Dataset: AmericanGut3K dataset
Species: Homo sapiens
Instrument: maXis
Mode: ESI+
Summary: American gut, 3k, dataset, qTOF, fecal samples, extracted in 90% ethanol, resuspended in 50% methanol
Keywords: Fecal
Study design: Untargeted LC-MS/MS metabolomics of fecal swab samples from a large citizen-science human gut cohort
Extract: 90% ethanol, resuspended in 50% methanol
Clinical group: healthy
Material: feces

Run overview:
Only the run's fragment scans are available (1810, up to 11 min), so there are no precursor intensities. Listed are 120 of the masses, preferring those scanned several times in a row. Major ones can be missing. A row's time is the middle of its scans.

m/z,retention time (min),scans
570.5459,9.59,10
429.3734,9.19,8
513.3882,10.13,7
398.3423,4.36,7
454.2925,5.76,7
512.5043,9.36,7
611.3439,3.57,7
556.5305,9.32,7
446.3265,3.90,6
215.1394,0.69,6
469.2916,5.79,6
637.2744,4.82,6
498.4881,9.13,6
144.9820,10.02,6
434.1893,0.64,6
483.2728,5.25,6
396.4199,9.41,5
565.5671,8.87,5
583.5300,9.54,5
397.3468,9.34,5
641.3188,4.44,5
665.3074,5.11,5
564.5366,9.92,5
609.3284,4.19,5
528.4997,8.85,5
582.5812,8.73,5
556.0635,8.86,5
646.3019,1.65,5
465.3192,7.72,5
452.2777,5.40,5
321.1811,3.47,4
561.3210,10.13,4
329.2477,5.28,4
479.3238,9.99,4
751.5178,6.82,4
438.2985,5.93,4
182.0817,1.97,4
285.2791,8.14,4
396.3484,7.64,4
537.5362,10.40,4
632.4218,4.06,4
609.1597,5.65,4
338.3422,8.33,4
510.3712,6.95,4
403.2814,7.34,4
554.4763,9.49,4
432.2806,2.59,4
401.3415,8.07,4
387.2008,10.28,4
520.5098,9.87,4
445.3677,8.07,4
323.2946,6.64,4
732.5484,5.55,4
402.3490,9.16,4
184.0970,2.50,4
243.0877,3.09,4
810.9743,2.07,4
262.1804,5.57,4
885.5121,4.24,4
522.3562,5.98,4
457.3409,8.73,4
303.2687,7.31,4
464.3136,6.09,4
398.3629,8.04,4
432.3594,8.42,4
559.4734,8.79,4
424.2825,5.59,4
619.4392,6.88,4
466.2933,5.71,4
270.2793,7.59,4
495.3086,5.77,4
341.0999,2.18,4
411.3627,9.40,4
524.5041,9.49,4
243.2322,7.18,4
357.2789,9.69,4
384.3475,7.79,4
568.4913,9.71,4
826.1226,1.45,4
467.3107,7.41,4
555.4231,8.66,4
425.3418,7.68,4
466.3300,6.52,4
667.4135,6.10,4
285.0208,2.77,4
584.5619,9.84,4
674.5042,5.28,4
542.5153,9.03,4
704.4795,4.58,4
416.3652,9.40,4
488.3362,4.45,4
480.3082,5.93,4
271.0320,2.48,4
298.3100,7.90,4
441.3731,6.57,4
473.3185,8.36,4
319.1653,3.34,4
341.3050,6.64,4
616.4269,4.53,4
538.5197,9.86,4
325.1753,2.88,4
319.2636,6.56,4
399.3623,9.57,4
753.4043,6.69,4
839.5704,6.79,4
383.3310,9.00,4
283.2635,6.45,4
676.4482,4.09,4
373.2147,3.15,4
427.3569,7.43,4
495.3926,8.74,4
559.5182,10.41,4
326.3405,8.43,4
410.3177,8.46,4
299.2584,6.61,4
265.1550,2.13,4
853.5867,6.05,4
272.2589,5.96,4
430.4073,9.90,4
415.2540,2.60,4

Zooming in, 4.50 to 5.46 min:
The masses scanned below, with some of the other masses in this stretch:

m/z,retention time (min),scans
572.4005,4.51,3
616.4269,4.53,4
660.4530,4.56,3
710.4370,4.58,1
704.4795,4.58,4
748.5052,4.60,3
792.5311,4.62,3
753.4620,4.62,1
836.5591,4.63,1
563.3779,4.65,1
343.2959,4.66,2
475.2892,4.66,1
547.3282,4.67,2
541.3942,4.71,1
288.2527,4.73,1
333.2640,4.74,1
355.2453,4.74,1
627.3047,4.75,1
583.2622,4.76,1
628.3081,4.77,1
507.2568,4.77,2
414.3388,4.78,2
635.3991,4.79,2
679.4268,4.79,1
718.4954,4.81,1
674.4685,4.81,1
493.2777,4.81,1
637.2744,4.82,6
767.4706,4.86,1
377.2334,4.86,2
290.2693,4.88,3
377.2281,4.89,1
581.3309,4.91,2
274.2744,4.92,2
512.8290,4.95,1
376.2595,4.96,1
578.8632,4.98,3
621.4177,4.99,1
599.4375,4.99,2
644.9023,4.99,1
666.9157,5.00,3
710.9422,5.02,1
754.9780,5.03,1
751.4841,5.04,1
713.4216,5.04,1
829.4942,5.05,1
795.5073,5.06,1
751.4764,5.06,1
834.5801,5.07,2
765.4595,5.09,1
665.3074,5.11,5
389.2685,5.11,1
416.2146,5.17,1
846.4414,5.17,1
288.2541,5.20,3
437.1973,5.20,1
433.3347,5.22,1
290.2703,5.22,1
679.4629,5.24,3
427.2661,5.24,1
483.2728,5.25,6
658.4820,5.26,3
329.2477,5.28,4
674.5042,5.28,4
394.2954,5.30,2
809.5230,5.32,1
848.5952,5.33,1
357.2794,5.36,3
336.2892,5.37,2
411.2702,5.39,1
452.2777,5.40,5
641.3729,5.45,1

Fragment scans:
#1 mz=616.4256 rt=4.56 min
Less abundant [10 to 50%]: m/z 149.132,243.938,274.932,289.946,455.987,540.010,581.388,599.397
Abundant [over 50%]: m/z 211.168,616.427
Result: Precursor loses NH3 to 599.397, H2O + NH3 to 581.388. Small ions: 149.132 C11H17+.

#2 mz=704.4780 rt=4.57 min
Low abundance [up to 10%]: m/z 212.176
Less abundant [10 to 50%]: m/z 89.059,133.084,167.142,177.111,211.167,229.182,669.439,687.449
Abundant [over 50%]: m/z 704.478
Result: Precursor loses NH3 to 687.449, H2O + NH3 to 669.439. Small ions: 89.059 C4H9O2+.

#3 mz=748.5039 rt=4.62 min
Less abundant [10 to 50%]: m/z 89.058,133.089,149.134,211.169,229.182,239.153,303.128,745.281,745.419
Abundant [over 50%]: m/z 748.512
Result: No annotation.

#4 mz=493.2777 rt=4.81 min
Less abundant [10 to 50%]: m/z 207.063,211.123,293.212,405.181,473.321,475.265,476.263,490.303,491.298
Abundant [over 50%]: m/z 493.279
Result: Precursor loses H2O to 475.265.

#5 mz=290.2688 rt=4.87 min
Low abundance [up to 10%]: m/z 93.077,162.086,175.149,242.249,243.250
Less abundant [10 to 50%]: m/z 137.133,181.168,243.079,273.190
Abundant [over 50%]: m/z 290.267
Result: The ion is C16H36NO3+. A better scan would help confirm this.

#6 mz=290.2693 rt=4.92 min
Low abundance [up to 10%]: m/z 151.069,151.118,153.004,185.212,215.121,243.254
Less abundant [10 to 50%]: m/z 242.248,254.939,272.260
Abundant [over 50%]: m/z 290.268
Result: Tentative composition C16H36NO3+.

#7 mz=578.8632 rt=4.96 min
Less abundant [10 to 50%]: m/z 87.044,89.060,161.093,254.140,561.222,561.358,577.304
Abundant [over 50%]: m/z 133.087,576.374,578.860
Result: Small ions: 133.087 C6H13O3+, 89.060 C4H9O2+, 87.044 C4H7O2+.

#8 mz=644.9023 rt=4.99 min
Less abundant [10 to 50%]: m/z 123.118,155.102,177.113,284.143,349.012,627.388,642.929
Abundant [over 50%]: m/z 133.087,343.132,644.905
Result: No annotation.

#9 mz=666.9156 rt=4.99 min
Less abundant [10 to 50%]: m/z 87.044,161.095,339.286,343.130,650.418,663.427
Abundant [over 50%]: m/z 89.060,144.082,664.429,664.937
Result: Small ions: 89.060 C4H9O2+, 87.044 C4H7O2+.

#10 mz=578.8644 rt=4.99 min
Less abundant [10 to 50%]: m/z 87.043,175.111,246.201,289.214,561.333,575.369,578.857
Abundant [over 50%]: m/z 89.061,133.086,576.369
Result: Small ions: 133.086 C6H13O3+, 87.043 C4H7O2+.

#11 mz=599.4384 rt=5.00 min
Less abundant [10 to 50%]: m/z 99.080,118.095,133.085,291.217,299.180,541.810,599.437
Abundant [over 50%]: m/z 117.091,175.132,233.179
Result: Tentatively PPG (10), CC(O)COC(C)COC(C)COC(C)COC(C)COC(C)COC(C)COC(C)COC(C)COC(C)CO (C30H62O11, [M+H]+). Likely class: Organooxygen compounds.
Ranked candidates for C30H62O11 [M+H]+:
- PPG (10), CC(O)COC(C)COC(C)COC(C)COC(C)COC(C)COC(C)COC(C)COC(C)COC(C)CO 52%
- CC(O)COC(C)COC(C)COC(C)COC(C)COCC(C)OCC(C)OCC(C)OCC(C)OCC(C)O 19%
- something else 29%
Peaks:
- 599.437 = precursor
- 291.217 = C15H31O5+
- 175.132 = C9H19O3+
- 133.085 = C6H13O3+
- 117.091 = C6H13O2+
- 99.080 = C6H11O+

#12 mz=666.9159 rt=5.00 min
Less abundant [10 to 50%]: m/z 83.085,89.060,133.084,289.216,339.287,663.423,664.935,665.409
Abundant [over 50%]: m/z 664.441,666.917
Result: Small ions: 89.060 C4H9O2+, 83.085 C6H11+.

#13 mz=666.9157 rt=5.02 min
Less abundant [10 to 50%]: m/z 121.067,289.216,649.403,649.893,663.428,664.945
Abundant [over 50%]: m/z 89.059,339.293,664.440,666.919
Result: Small ions: 89.059 C4H9O2+.

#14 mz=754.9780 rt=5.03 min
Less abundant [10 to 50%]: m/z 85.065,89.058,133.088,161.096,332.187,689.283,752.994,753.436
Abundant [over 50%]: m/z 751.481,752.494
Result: Small ions: 85.065 C5H9O+.

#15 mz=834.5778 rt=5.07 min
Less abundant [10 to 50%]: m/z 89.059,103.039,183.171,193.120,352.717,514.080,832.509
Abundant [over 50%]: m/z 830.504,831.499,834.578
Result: Small ions: 103.039 C4H7O3+, 89.059 C4H9O2+.

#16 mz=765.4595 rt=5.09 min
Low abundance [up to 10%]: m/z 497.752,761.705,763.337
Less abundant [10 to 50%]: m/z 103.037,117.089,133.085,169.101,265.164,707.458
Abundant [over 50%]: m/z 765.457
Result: Tentative composition C36H70NaO15+. This ion alone may not settle the call.

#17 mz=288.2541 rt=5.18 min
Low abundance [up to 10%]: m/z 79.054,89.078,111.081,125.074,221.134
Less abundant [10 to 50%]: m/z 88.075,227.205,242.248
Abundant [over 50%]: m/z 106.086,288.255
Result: Precursor loses CH2O2 to 242.248. Formula candidates: C16H34NO3+, score 0.83. Top candidate: [M+H]+ of C16H33NO3. If C16H34NO3+: assigned product ions: 242.248 C15H32NO+, 111.081 C7H11O+, 106.086 C4H12NO2+, 88.075 C4H10NO+, 79.054 C6H7+. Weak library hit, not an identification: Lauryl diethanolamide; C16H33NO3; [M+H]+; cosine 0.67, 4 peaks.

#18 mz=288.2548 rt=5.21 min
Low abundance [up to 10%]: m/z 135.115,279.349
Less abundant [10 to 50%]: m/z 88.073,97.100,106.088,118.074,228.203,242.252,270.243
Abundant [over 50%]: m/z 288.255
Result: Tentative composition C16H34NO3+.

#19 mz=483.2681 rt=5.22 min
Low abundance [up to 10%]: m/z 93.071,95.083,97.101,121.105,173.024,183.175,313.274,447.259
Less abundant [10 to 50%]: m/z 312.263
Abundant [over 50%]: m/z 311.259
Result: Small ions: 97.101 C7H13+, 93.071 C7H9+.

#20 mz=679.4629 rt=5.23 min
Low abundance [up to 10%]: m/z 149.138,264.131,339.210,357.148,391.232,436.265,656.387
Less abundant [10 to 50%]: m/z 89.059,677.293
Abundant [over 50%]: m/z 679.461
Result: Tentative composition C33H68NaO12+. This ion alone may not settle the call.

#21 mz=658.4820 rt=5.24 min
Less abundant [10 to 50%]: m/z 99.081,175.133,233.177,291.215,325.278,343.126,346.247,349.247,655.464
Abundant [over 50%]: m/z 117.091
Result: Small ions: 99.081 C6H11O+. Formula candidates: C35H68N3O6S+, score 0.13.

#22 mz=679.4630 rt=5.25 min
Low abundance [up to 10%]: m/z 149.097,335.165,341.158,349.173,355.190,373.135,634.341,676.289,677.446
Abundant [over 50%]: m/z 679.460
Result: Tentative composition C33H68NaO12+. This ion alone may not settle the call.

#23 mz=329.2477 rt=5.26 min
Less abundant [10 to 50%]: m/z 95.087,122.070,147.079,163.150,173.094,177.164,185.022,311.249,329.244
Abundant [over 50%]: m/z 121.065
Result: C22H33O2+; most likely C22H32O2 as [M+H]+. No structure assigned.
Ranked candidates for C22H32O2 [M+H]+:
- CC(CO)C1CCC2C3CCC4=CC(=O)C=CC4(C)C3CCC12C 37%
- COCC1C(C)CC2C3CCC4=CC(=O)C=CC4(C)C3CCC12C 21%
- CCCCC12CCC3c4ccc(OC)cc4CCC3C1CCC2O 4%
- something else 38%
Peaks:
- 329.244 = precursor
- 177.164 = C13H21+
- 147.079 = C10H11O+
- 121.065 = C8H9O+

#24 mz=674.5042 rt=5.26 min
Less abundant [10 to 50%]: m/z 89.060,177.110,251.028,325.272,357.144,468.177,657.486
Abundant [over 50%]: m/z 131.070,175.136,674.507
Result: Tentative composition C33H72NO12+. A better scan would help confirm this.

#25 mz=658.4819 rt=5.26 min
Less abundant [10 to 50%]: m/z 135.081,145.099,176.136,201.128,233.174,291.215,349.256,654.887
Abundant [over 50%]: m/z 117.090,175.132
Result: Small ions: 135.081 C9H11O+.

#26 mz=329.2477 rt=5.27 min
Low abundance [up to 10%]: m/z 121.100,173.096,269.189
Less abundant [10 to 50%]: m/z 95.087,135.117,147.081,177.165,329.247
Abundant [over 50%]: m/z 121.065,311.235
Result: C22H33O2+; most likely C22H32O2 as [M+H]+. No structure assigned. Likely class: Steroids and steroid derivatives.
Ranked candidates for C22H32O2 [M+H]+:
- CC(CO)C1CCC2C3CCC4=CC(=O)C=CC4(C)C3CCC12C 18%
- CCCC1(O)CCC2C3CCc4cc(OC)ccc4C3CCC21C 10%
- CCC1(C)CC(O)C2(C)CCC3c4ccc(OC)cc4CCC3C12 3%
- something else 69%
Peaks:
- 329.247 = precursor
- 311.235 = C22H31O+ (H2O lost)
- 269.189 = C19H25O+ (C3H8O lost)
- 173.096 = C12H13O+
- 135.117 = C10H15+
- 121.100 = C9H13+
- 121.065 = C8H9O+

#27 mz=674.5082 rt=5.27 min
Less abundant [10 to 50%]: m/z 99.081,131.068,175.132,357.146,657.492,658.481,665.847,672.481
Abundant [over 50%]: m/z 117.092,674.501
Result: The ion is C33H72NO12+. A better scan would help confirm this.

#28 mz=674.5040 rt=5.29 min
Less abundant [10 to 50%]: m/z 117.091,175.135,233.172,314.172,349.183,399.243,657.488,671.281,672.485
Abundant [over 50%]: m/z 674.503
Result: The ion is C33H72NO12+. A better scan would help confirm this.

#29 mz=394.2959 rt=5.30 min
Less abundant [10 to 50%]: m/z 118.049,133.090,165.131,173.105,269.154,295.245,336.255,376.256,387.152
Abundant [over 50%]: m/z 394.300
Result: Small ions: 118.049 C4H8NO3+.

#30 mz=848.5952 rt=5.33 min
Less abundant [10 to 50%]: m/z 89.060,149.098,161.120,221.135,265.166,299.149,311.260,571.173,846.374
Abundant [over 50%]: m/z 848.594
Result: Small ions: 89.060 C4H9O2+.

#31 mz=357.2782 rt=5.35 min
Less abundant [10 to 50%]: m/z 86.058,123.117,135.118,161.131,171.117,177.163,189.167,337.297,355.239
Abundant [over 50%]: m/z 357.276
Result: Tentative composition C24H37O2+.

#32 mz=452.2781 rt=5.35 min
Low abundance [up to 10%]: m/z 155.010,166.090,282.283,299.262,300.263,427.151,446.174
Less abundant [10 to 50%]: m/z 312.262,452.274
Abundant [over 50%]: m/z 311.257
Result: Fragments are those of a lysophosphatidylethanolamine. Mass fits LPE 16:1, C21H42NO7P, as [M+H]+.
Peaks:
- 452.274 = precursor
- 311.257 = C19H35O3+
- 155.010 = C3H8O5P+

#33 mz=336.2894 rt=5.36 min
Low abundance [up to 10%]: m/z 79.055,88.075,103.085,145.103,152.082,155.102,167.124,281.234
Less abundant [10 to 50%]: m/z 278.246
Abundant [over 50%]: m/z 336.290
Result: C21H38NO2+; most likely C21H37NO2 as [M+H]+. No structure assigned.

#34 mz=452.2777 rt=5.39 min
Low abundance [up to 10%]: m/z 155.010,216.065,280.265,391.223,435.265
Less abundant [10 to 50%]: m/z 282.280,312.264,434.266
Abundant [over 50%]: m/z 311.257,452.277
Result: lysophosphatidylethanolamine; LPE 16:1; C21H42NO7P; [M+H]+. Double-bond position and branching are not determined.
Peaks:
- 452.277 = precursor
- 434.266 = C21H41NO6P+ (H2O lost)
- 391.223 = C19H36O6P+ (C2H7NO lost)
- 311.257 = C19H35O3+
- 282.280 = C18H36NO+
- 155.010 = C3H8O5P+

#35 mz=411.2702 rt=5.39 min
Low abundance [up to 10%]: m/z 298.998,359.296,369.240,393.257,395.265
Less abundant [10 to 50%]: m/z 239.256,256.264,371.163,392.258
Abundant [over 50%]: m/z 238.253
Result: Formula candidates: C18H39N2O8+, score 0.21.

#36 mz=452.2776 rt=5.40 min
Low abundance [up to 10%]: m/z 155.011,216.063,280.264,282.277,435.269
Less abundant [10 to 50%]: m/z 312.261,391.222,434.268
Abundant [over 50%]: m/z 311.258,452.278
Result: [M+H]+ of LPE 16:1, C21H42NO7P (rule-based lipid annotation). The chain is known only by its carbons and double bonds.
Peaks:
- 452.278 = precursor
- 434.268 = C21H41NO6P+ (H2O lost)
- 391.222 = C19H36O6P+ (C2H7NO lost)
- 311.258 = C19H35O3+
- 282.277 = C18H36NO+
- 280.264 = C18H34NO+
- 216.063 = C5H15NO6P+
- 155.011 = C3H8O5P+

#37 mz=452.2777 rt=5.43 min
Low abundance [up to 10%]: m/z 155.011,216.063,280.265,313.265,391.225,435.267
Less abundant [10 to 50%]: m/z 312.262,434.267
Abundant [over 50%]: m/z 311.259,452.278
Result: lysophosphatidylethanolamine; LPE 16:1; C21H42NO7P; [M+H]+.
Peaks:
- 452.278 = precursor
- 434.267 = C21H41NO6P+ (H2O lost)
- 391.225 = C19H36O6P+ (C2H7NO lost)
- 311.259 = C19H35O3+
- 216.063 = C5H15NO6P+
- 155.011 = C3H8O5P+

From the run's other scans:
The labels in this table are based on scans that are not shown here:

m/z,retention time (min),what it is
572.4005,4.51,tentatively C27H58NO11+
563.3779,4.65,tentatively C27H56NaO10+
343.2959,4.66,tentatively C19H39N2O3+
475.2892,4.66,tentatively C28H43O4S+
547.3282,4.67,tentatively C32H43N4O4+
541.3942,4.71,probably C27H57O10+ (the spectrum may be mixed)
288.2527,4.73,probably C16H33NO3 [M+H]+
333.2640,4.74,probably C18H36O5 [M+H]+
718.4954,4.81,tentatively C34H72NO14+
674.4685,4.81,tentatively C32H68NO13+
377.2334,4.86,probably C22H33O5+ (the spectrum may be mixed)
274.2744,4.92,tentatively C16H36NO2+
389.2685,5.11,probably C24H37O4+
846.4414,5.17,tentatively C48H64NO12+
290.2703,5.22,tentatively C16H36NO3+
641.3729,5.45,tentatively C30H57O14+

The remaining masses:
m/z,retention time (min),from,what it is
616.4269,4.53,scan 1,unknown
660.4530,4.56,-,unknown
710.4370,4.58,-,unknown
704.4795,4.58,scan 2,unknown
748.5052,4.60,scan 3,unknown
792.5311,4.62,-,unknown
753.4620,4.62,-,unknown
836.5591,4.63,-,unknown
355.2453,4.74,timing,probably [M+Na]+ of the molecule that gives 333.2640 (C18H36O5)
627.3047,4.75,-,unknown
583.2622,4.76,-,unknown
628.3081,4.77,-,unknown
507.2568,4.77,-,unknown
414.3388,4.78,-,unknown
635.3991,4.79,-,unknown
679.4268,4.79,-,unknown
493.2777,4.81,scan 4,unknown
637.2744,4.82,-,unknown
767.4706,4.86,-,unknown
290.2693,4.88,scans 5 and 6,probably C16H36NO3+
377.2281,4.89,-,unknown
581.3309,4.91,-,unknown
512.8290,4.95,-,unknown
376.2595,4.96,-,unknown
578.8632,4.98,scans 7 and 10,unknown
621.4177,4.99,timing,"probably [M+Na]+ of the molecule that gives 599.4375 (tentatively PPG (10)), usually a lab contaminant"
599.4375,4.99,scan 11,"tentatively PPG (10), C30H62O11 [M+H]+, usually a lab contaminant"
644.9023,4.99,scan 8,unknown
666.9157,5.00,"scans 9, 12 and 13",unknown
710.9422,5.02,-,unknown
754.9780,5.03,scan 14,unknown
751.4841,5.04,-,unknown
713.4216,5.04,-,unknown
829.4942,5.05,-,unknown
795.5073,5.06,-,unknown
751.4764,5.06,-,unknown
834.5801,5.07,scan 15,unknown
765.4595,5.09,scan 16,tentatively C36H70NaO15+
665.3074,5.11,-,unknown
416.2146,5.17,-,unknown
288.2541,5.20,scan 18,tentatively C16H34NO3+
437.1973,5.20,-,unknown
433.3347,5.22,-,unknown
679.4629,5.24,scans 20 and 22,tentatively C33H68NaO12+
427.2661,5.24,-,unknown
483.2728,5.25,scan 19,unknown
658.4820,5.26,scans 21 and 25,unknown
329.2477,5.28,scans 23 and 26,probably C22H32O2 [M+H]+
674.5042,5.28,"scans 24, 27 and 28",tentatively C33H72NO12+
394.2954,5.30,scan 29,unknown
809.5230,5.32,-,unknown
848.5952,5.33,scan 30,unknown
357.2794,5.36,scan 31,tentatively C24H37O2+
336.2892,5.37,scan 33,probably C21H37NO2 [M+H]+
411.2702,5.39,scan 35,unknown
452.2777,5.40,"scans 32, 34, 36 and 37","LPE 16:1, C21H42NO7P [M+H]+"

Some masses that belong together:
- At 4.74 min, 2 masses probably come from one molecule, C18H36O5: 333.2640 [M+H]+ and 355.2453 [M+Na]+.
- At 4.99 min, 2 masses probably come from one molecule, tentatively PPG (10) (C30H62O11), usually a lab contaminant: 599.4375 [M+H]+ and 621.4177 [M+Na]+.